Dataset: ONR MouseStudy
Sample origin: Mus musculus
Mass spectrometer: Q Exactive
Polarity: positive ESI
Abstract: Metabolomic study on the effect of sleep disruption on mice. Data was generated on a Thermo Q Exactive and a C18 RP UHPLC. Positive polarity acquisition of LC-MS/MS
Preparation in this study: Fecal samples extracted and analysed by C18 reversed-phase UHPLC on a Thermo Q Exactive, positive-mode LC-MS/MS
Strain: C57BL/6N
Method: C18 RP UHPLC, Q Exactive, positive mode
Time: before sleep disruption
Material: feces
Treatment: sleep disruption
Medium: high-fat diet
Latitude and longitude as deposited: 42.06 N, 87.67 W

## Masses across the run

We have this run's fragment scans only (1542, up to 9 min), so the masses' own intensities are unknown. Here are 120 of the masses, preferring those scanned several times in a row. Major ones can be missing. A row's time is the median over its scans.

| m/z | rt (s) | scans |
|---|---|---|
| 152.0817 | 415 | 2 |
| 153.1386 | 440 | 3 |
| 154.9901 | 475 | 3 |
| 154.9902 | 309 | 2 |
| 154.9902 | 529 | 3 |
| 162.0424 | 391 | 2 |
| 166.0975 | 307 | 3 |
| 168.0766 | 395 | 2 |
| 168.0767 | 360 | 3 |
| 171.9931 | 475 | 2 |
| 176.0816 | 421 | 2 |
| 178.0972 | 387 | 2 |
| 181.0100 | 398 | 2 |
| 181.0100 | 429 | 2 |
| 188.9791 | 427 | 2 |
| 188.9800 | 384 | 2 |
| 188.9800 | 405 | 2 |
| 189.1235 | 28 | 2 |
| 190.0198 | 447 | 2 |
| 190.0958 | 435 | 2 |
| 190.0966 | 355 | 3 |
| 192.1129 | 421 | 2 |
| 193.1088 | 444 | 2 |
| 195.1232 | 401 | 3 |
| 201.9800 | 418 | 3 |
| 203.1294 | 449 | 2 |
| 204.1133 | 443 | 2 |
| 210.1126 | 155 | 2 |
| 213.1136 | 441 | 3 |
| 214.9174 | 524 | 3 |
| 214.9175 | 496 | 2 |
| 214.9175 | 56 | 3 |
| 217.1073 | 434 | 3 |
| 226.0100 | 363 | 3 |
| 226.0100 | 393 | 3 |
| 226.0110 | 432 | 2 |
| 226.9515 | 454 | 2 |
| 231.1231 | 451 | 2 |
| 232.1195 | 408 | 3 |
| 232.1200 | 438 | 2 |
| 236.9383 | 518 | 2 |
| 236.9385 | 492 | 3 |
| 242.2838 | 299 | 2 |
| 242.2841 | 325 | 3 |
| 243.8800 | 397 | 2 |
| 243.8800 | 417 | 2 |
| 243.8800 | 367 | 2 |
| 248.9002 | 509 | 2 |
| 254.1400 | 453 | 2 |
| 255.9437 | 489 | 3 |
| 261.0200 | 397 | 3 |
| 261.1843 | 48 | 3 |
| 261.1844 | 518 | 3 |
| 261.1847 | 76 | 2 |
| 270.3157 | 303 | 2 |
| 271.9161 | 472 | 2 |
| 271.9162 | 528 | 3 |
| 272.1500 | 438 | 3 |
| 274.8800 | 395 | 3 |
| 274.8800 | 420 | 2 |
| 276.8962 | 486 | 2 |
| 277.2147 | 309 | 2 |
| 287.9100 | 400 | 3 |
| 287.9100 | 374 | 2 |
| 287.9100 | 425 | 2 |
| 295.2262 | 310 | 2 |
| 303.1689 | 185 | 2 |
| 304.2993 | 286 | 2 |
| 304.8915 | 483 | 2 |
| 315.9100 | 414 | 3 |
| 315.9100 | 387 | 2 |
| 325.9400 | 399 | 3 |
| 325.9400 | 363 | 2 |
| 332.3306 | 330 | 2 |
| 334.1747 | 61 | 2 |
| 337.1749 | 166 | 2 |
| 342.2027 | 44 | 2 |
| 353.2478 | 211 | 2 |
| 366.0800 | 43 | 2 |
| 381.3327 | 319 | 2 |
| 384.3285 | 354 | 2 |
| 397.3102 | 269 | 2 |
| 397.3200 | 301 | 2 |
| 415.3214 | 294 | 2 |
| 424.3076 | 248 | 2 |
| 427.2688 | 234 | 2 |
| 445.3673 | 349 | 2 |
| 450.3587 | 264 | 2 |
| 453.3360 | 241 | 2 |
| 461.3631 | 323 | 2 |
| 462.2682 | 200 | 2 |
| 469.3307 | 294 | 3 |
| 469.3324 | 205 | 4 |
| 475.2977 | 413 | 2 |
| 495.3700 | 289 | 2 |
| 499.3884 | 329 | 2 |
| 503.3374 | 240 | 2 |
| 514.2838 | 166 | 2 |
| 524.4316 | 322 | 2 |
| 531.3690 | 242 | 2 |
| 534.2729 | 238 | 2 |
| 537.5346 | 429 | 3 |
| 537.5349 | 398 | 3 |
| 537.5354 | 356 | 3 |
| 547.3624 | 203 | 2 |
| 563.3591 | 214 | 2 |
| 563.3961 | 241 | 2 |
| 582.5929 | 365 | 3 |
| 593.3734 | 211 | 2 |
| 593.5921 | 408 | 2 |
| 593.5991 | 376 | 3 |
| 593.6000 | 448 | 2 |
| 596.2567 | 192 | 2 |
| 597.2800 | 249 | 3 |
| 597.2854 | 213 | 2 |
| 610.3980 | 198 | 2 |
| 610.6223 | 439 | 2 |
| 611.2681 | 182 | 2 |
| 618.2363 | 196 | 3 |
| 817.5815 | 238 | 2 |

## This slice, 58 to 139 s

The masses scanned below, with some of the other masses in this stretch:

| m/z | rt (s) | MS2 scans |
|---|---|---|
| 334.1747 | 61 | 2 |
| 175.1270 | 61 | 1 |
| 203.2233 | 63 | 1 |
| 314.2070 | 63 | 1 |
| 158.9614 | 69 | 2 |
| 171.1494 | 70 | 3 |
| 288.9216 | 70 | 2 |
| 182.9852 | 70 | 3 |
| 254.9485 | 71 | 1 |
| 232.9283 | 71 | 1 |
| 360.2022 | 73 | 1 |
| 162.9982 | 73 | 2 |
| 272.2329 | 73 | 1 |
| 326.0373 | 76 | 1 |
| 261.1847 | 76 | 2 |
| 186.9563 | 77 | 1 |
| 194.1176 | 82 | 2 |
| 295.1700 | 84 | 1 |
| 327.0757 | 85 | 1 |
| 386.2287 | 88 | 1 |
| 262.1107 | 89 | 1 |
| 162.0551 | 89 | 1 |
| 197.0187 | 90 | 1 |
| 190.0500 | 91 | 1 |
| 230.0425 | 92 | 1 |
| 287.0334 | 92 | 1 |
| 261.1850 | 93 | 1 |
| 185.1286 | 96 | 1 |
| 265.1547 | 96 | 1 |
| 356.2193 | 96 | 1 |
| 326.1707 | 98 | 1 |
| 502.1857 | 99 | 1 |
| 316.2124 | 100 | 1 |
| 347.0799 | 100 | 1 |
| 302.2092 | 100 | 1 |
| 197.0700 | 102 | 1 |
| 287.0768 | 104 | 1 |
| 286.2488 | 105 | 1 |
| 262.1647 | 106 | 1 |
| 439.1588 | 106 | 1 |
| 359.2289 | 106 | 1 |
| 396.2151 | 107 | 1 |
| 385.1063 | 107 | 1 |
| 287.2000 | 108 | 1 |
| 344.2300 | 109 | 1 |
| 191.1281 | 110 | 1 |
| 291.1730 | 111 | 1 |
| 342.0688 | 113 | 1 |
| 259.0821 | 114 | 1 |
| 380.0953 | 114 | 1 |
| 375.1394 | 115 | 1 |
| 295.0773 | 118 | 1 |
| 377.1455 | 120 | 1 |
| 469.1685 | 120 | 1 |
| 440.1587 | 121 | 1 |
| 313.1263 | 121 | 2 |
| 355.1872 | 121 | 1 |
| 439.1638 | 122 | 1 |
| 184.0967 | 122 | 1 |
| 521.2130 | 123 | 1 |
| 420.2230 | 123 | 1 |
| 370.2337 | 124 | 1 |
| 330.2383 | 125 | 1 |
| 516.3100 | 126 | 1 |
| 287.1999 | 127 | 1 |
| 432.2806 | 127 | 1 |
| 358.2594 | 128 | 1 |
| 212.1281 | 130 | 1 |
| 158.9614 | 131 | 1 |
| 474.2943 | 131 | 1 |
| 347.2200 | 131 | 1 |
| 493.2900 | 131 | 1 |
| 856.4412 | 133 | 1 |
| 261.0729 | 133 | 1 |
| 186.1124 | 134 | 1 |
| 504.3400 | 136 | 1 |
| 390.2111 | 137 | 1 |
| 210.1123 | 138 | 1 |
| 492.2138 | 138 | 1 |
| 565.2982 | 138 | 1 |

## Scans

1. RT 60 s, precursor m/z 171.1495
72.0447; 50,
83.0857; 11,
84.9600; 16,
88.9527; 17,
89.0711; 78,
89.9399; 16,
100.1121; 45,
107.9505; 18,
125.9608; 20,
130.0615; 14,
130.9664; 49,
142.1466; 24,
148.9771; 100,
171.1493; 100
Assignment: C9H19N2O+; most likely C9H18N2O as [M+H]+. No structure assigned.

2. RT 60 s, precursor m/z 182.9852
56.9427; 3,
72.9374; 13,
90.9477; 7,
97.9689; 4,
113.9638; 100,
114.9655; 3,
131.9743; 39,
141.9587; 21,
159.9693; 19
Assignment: Likely inorganic or metal-containing ion. Confidence 0.80.

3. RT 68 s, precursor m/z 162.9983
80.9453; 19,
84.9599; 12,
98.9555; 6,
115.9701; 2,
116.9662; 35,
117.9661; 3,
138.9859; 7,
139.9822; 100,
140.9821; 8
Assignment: Likely inorganic or metal-containing ion. Confidence 0.80.

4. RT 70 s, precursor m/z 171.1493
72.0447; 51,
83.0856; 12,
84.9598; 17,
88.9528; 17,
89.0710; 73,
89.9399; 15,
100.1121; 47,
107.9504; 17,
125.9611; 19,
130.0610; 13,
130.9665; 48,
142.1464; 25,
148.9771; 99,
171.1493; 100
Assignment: C9H19N2O+; most likely C9H18N2O as [M+H]+. No structure assigned.

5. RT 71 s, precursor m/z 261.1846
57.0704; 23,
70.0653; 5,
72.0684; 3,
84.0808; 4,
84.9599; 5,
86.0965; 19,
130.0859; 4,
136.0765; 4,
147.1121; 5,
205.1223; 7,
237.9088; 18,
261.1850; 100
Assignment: Precursor loses C4H8 to 205.1223. By mass alone: 86.0965 C5H12N+, 84.0808 C5H10N+, 70.0653 C4H8N+, 57.0704 C4H9+. No formula scored well. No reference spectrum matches.

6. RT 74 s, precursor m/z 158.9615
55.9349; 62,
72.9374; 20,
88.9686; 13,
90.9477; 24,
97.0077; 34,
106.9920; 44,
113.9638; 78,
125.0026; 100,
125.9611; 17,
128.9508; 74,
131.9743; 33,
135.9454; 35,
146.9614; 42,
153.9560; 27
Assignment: Likely salt cluster ion. Confidence 0.80.

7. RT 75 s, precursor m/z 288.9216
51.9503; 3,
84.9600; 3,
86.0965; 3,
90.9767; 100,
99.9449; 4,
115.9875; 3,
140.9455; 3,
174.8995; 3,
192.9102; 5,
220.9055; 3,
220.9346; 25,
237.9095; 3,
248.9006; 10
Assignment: Likely inorganic or metal-containing ion. Confidence 0.80.

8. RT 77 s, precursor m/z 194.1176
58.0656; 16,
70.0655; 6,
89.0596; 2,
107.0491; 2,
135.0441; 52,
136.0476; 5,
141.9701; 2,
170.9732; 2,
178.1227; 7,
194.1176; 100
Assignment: C11H16NO2+; most likely C11H16NO2 as [M]+. No structure assigned. Confidence 0.85.
Possible structures for C11H16NO2 [M]+ (probability):
(4-carboxyphenyl)methyl-trimethylazanium, C[N+](C)(C)Cc1ccc(C(=O)O)cc1: 56%
(3-carboxyphenyl)methyl-trimethylazanium, C[N+](C)(C)Cc1cccc(C(=O)O)c1: 6%
something else: 38%
Peak assignments:
58.0656 C3H8N+
70.0655 C4H8N+
135.0441 C8H7O2+
194.1176 C11H16NO2+ (precursor)

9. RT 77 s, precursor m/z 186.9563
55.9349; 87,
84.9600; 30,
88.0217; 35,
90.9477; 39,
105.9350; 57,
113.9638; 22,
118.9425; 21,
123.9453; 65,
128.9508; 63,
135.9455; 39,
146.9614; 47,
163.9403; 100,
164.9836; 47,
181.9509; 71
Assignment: Likely inorganic or metal-containing ion. Confidence 0.80.

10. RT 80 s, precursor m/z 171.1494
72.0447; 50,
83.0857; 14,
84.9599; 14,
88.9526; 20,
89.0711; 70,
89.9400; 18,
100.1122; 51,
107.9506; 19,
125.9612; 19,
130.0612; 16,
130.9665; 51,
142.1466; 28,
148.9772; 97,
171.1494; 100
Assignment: C9H19N2O+; most likely C9H18N2O as [M+H]+. No structure assigned.

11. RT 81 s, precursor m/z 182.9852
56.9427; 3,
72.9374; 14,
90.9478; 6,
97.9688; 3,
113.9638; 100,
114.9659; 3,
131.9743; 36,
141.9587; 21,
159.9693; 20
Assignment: Likely inorganic or metal-containing ion. Confidence 0.80.

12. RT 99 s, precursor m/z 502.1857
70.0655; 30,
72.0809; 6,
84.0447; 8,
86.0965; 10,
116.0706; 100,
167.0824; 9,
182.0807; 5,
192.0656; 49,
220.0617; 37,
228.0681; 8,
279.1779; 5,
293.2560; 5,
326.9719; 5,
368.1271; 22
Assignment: By mass alone: 116.0706 C5H10NO2+, 86.0965 C5H12N+, 84.0447 C4H6NO+, 72.0809 C4H10N+, 70.0655 C4H8N+. No formula scored well. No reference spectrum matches.

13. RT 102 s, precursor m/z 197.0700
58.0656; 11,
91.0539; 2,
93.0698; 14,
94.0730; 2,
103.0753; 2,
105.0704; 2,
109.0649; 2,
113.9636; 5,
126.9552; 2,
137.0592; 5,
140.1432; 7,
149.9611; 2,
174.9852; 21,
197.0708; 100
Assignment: By mass alone: 105.0704 C8H9+, 93.0698 C7H9+, 91.0539 C7H7+, 58.0656 C3H8N+. No formula scored well. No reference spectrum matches.

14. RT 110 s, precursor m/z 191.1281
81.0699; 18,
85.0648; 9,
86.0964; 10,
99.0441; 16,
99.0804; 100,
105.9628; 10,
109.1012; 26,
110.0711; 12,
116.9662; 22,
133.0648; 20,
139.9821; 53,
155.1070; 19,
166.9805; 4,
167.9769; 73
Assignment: Precursor loses 2 H2O to 155.1070. By mass alone: 86.0964 C5H12N+. No formula scored well. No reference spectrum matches.

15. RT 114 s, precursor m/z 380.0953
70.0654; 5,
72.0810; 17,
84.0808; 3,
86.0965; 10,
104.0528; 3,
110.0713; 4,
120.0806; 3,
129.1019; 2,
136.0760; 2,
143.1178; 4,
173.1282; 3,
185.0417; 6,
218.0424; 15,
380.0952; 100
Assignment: Precursor loses C6H10O5 to 218.0424. By mass alone: 136.0760 C8H10NO+, 120.0806 C8H10N+, 86.0965 C5H12N+, 84.0808 C5H10N+, 72.0810 C4H10N+, 70.0654 C4H8N+. No formula scored well. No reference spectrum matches.

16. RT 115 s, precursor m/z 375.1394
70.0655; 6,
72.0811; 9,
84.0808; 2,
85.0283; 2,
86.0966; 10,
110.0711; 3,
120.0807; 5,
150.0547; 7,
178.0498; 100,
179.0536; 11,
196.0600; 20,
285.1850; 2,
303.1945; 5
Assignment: [M+NH4]+ of C15H19NO9; a weak lead is HMBOA + O-Hex, COc1ccc2c(c1)OC(OC1OC(CO)C(O)C(O)C1O)C(=O)N2 or something close to it. Confidence 0.67.
Peak assignments:
70.0655 C4H8N+
72.0811 C4H10N+
86.0966 C5H12N+
120.0807 C8H10N+
150.0547 C8H8NO2+
178.0498 C9H8NO3+
196.0600 C9H10NO4+

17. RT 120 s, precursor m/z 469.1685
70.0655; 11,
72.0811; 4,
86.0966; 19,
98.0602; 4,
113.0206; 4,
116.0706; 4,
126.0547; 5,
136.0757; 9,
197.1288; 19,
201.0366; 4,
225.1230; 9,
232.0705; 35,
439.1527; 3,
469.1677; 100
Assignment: By mass alone: 116.0706 C5H10NO2+, 86.0966 C5H12N+, 72.0811 C4H10N+, 70.0655 C4H8N+. No formula scored well. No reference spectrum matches.

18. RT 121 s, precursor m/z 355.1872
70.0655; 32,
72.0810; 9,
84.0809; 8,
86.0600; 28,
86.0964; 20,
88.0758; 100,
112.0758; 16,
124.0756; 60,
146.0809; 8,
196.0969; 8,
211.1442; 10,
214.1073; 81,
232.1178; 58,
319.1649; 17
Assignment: Precursor loses 2 H2O to 319.1649. By mass alone: 146.0809 C6H12NO3+, 88.0758 C4H10NO+, 86.0964 C5H12N+, 86.0600 C4H8NO+, 84.0809 C5H10N+, 72.0810 C4H10N+, 70.0655 C4H8N+. Candidate ion formulas, none certain: C17H27N2O6+ 0.15. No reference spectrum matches.

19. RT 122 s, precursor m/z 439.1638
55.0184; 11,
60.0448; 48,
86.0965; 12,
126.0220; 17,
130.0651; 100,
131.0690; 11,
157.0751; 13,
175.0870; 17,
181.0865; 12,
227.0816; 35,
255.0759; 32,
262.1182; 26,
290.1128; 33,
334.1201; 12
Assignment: C19H27N4O6S+; most likely C19H26N4O6S as [M+H]+. No structure assigned. A better scan would help confirm this. Confidence 0.85.
Possible structures for C19H26N4O6S [M+H]+ (probability):
CSCCC(NC(=O)C(CC1(O)C=Nc2ccccc21)NC(=O)C(N)CO)C(=O)O (in silico): 10%
something else: 90%
Peak assignments:
55.0184 C3H3O+
60.0448 C2H6NO+
86.0965 C5H12N+
126.0220 C2H8NO3S+
130.0651 C9H8N+
157.0751 C10H9N2+
175.0870 C10H11N2O+
181.0865 C10H13O3+
262.1182 C13H16N3O3+
290.1128 C14H16N3O4+

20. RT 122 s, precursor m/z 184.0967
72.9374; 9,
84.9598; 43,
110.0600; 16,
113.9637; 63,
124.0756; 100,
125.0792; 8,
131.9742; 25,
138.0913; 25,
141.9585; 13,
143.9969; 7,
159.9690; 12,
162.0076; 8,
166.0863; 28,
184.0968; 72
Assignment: C9H14NO3+; most likely C9H13NO3 as [M+H]+. No structure assigned. A better scan would help confirm this. Confidence 0.85.
Possible structures for C9H13NO3 [M+H]+ (probability):
CC1(C)OC(=O)C2C(=O)NCCC21: 6%
O=C(O)CC12CCCN1C(=O)CC2 (in silico): 4%
something else: 90%
Peak assignments:
110.0600 C6H8NO+
124.0756 C7H10NO+
138.0913 C8H12NO+
166.0863 C9H12NO2+
184.0968 C9H14NO3+ (precursor)

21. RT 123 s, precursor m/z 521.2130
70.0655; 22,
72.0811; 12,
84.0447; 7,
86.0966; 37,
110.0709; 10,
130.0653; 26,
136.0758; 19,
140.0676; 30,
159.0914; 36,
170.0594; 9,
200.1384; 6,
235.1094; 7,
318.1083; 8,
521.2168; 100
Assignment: By mass alone: 159.0914 C10H11N2+, 130.0653 C9H8N+, 110.0709 C5H8N3+, 86.0966 C5H12N+, 84.0447 C4H6NO+, 72.0811 C4H10N+, 70.0655 C4H8N+. No formula scored well. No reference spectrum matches.

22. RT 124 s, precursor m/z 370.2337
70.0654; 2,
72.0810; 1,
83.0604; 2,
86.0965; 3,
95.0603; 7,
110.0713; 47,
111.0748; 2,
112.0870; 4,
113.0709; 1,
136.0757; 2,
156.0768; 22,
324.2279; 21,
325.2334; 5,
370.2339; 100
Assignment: Best ion formula, uncertain: C18H32N3O5+. Confidence 0.84. Likely class: Carboxylic acids and derivatives.
Peak assignments:
86.0965 C5H12N+
95.0603 C5H7N2+
110.0713 C5H8N3+
112.0870 C5H10N3+
136.0757 C8H10NO+
156.0768 C6H10N3O2+
324.2279 C17H30N3O3+
370.2339 C18H32N3O5+ (precursor)

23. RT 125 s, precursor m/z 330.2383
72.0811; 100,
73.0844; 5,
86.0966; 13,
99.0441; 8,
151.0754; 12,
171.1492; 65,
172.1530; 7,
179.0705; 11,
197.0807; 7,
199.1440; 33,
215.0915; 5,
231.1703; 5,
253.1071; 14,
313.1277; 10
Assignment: C16H32N3O4+; most likely C16H31N3O4 as [M+H]+. No structure assigned. Confidence 0.96.
Possible structures for C16H31N3O4 [M+H]+ (probability):
Val-Val-Leu, CC(C)CC(NC(=O)C(NC(=O)C(N)C(C)C)C(C)C)C(=O)O: 29%
Val-Val-Ile, CCC(C)C(NC(=O)C(NC(=O)C(N)C(C)C)C(C)C)C(=O)O: 18%
something else: 53%
Peak assignments:
72.0811 C4H10N+
86.0966 C5H12N+
99.0441 C5H7O2+
151.0754 C9H11O2+
171.1492 C9H19N2O+
179.0705 C10H11O3+
199.1440 C10H19N2O2+
231.1703 C11H23N2O3+

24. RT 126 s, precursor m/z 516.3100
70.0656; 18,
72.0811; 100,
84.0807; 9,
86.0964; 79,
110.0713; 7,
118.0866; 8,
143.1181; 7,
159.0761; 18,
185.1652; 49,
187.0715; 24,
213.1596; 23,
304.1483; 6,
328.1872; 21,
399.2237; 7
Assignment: By mass alone: 159.0761 C6H11N2O3+, 118.0866 C5H12NO2+, 86.0964 C5H12N+, 84.0807 C5H10N+, 72.0811 C4H10N+, 70.0656 C4H8N+. No formula scored well. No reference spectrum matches.

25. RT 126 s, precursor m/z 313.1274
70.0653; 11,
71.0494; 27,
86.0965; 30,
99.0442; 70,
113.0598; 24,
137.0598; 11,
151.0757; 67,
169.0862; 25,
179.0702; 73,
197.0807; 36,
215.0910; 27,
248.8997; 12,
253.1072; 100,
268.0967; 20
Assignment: Precursor loses C2H4O2 to 253.1072, C6H10O5 to 151.0757. By mass alone: 86.0965 C5H12N+, 70.0653 C4H8N+. No formula scored well. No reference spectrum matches.

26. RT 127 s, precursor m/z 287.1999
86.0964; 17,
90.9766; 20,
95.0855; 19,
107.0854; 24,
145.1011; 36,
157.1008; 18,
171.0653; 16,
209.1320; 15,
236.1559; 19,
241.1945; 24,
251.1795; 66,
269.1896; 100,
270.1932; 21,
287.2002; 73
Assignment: Precursor loses H2O to 269.1896, 2 H2O to 251.1795, CH2O2 to 241.1945. By mass alone: 157.1008 C12H13+, 145.1011 C11H13+, 107.0854 C8H11+, 95.0855 C7H11+, 86.0964 C5H12N+. No formula scored well. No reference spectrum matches.

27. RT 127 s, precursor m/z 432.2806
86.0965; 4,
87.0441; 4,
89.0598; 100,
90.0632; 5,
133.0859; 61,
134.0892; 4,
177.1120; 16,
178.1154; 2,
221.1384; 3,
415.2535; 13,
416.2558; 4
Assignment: [M+NH4]+ of C18H38O10, probably Nonaethylene glycol, OCCOCCOCCOCCOCCOCCOCCOCCOCCO. Confidence 0.88.
Possible structures for C18H38O10 [M+NH4]+ (probability):
Nonaethylene glycol, OCCOCCOCCOCCOCCOCCOCCOCCOCCO: 88%
something else: 12%
Peak assignments:
87.0441 C4H7O2+
89.0598 C4H9O2+ (piece *CCOCCO)
133.0859 C6H13O3+ (piece *CCOCCOCCO)
177.1120 C8H17O4+ (piece *CCOCCOCCOCCO)
415.2535 C18H39O10+

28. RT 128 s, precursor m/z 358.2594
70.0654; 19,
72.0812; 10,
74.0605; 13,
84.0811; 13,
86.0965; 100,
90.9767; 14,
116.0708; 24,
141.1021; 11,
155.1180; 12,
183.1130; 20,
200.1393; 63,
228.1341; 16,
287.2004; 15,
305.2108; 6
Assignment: Best ion formula, uncertain: C19H36NO5+. A better scan would help confirm this. Confidence 0.75.
Peak assignments:
70.0654 C4H8N+
72.0812 C4H10N+
74.0605 C3H8NO+
84.0811 C5H10N+
86.0965 C5H12N+
116.0708 C5H10NO2+
287.2004 C19H27O2+
305.2108 C19H29O3+

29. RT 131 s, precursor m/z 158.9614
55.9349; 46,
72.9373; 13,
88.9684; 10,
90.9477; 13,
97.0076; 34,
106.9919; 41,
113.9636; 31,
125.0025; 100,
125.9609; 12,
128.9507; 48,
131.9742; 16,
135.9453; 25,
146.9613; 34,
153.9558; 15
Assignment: Likely salt cluster ion. Confidence 0.80.

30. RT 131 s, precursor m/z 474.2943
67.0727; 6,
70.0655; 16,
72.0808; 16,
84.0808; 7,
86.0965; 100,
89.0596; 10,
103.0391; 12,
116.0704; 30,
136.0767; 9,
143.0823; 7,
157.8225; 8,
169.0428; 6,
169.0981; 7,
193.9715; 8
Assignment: By mass alone: 136.0767 C8H10NO+, 116.0704 C5H10NO2+, 103.0391 C4H7O3+, 89.0596 C4H9O2+, 86.0965 C5H12N+, 84.0808 C5H10N+, 72.0808 C4H10N+, 70.0655 C4H8N+. No formula scored well. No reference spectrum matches.

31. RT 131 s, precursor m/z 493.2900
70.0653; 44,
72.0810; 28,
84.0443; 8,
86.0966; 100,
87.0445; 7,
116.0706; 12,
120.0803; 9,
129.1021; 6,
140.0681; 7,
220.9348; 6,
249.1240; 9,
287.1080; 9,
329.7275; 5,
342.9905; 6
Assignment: By mass alone: 120.0803 C8H10N+, 116.0706 C5H10NO2+, 87.0445 C4H7O2+, 86.0966 C5H12N+, 84.0443 C4H6NO+, 72.0810 C4H10N+, 70.0653 C4H8N+. Candidate ion formulas, none certain: C26H41N2O7+ 0.30. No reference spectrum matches.

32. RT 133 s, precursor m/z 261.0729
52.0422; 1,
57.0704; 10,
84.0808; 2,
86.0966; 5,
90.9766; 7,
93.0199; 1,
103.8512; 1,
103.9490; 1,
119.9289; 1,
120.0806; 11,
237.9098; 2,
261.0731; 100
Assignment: By mass alone: 86.0966 C5H12N+, 84.0808 C5H10N+, 57.0704 C4H9+. No formula scored well. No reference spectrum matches.

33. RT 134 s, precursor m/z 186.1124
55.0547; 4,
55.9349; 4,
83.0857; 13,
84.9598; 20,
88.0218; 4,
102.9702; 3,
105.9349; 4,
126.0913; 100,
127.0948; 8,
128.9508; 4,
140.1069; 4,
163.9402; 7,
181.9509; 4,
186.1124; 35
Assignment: C9H16NO3+; most likely C9H15NO3 as [M+H]+. No structure assigned. A better scan would help confirm this. Confidence 0.72.
Peak assignments:
55.0547 C4H7+
83.0857 C6H11+
126.0913 C7H12NO+
140.1069 C8H14NO+
186.1124 C9H16NO3+ (precursor)

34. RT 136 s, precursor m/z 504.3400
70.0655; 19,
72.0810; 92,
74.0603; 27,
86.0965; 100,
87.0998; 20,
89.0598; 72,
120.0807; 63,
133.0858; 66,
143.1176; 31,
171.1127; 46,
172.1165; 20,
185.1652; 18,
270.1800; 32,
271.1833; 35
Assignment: Best ion formula, uncertain: C22H50NO11+. A better scan would help confirm this. Confidence 0.83.
Peak assignments:
89.0598 C4H9O2+
133.0858 C6H13O3+

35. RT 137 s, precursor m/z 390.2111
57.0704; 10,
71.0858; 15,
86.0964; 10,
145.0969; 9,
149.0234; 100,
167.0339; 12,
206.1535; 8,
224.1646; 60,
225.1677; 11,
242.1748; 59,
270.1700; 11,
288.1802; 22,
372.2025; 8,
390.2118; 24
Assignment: Best ion formula, uncertain: C18H32NO8+. This spectrum alone may not be enough to confirm it. Confidence 0.52.
Peak assignments:
57.0704 C4H9+
71.0858 C5H11+
86.0964 C5H12N+
149.0234 C8H5O3+
167.0339 C8H7O4+
206.1535 C13H20NO+
224.1646 C13H22NO2+
242.1748 C13H24NO3+
270.1700 C14H24NO4+
288.1802 C14H26NO5+
372.2025 C18H30NO7+
390.2118 C18H32NO8+ (precursor)

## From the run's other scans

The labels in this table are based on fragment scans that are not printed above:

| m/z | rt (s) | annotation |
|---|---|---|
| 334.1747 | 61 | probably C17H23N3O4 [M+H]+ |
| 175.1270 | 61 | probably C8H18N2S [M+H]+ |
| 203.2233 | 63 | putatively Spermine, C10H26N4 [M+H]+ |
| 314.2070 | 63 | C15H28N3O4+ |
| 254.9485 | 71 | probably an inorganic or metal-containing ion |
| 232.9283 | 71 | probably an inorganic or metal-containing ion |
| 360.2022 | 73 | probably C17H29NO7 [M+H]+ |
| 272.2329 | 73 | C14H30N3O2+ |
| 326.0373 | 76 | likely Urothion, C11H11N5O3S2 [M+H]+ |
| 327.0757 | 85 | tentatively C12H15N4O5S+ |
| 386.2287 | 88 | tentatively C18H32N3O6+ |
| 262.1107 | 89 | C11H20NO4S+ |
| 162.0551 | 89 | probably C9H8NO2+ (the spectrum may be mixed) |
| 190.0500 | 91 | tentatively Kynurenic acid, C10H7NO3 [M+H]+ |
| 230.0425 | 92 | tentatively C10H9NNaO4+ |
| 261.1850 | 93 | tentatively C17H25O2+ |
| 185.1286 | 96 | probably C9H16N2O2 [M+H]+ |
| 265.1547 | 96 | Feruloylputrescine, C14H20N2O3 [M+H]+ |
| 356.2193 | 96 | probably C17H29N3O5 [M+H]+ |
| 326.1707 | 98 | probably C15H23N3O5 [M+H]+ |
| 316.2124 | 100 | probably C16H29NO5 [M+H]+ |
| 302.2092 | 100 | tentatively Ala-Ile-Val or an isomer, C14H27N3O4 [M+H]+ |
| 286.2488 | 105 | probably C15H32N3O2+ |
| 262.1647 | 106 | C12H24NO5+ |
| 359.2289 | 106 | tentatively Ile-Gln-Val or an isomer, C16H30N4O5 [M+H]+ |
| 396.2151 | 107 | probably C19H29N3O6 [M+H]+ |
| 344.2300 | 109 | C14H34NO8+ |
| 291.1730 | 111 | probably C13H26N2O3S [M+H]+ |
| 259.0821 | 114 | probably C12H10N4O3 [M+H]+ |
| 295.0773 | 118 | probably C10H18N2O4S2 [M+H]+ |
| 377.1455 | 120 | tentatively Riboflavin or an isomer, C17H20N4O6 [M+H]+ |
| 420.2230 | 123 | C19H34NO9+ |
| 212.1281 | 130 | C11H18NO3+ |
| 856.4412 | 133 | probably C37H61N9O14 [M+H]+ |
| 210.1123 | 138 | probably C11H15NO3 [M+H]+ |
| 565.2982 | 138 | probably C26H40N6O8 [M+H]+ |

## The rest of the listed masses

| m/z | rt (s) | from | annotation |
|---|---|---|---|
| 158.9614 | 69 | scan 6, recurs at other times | probably a salt cluster ion (perhaps background, or a peak's tail) |
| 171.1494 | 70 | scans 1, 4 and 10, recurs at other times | probably C9H18N2O [M+H]+ (perhaps background, or a peak's tail) |
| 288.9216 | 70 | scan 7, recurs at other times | probably an inorganic or metal-containing ion (perhaps background, or a peak's tail) |
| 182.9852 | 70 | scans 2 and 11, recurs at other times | probably an inorganic or metal-containing ion (perhaps background, or a peak's tail) |
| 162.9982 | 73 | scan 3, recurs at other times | probably an inorganic or metal-containing ion (perhaps background, or a peak's tail) |
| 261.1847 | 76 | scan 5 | unlabelled |
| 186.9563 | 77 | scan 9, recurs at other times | probably an inorganic or metal-containing ion (perhaps background, or a peak's tail) |
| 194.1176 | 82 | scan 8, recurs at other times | probably C11H16NO2 [M]+ (perhaps background, or a peak's tail) |
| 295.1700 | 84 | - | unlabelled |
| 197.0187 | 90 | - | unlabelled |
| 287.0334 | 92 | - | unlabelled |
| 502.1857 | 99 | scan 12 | unlabelled |
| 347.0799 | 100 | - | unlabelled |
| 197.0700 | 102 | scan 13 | unlabelled |
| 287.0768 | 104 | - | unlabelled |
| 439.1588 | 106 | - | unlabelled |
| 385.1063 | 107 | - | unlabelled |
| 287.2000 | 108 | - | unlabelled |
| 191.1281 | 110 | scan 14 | unlabelled |
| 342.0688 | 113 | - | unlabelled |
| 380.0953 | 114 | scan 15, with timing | probably [M+Na]+ of the molecule that gives 375.1394 (tentatively HMBOA + O-Hex or an isomer) |
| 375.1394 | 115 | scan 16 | tentatively HMBOA + O-Hex or an isomer, C15H19NO9 [M+NH4]+ |
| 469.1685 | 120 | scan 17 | unlabelled |
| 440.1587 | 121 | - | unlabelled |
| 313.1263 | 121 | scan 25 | unlabelled |
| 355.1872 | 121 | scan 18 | unlabelled |
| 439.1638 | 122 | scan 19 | probably C19H26N4O6S [M+H]+ |
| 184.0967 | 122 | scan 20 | probably C9H13NO3 [M+H]+ |
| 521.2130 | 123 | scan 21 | unlabelled |
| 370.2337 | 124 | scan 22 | tentatively C18H32N3O5+ |
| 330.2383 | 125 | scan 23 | probably C16H31N3O4 [M+H]+ |
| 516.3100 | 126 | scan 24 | unlabelled |
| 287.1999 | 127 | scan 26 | unlabelled |
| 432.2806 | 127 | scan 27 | likely Nonaethylene glycol, C18H38O10 [M+NH4]+, usually a lab contaminant |
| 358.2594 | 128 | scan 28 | tentatively C19H36NO5+ |
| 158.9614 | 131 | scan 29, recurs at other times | probably a salt cluster ion (perhaps background, or a peak's tail) |
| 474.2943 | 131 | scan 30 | unlabelled |
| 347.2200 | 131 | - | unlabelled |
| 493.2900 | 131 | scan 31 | unlabelled |
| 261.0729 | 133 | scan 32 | unlabelled |
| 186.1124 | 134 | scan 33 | probably C9H15NO3 [M+H]+ |
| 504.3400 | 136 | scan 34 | tentatively C22H50NO11+ |
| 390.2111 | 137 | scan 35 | tentatively C18H32NO8+ |
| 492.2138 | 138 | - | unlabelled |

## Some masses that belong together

- At 115 s, 2 masses probably come from one molecule, tentatively HMBOA + O-Hex or an isomer (C15H19NO9): 375.1394 [M+NH4]+ and 380.0953 [M+Na]+.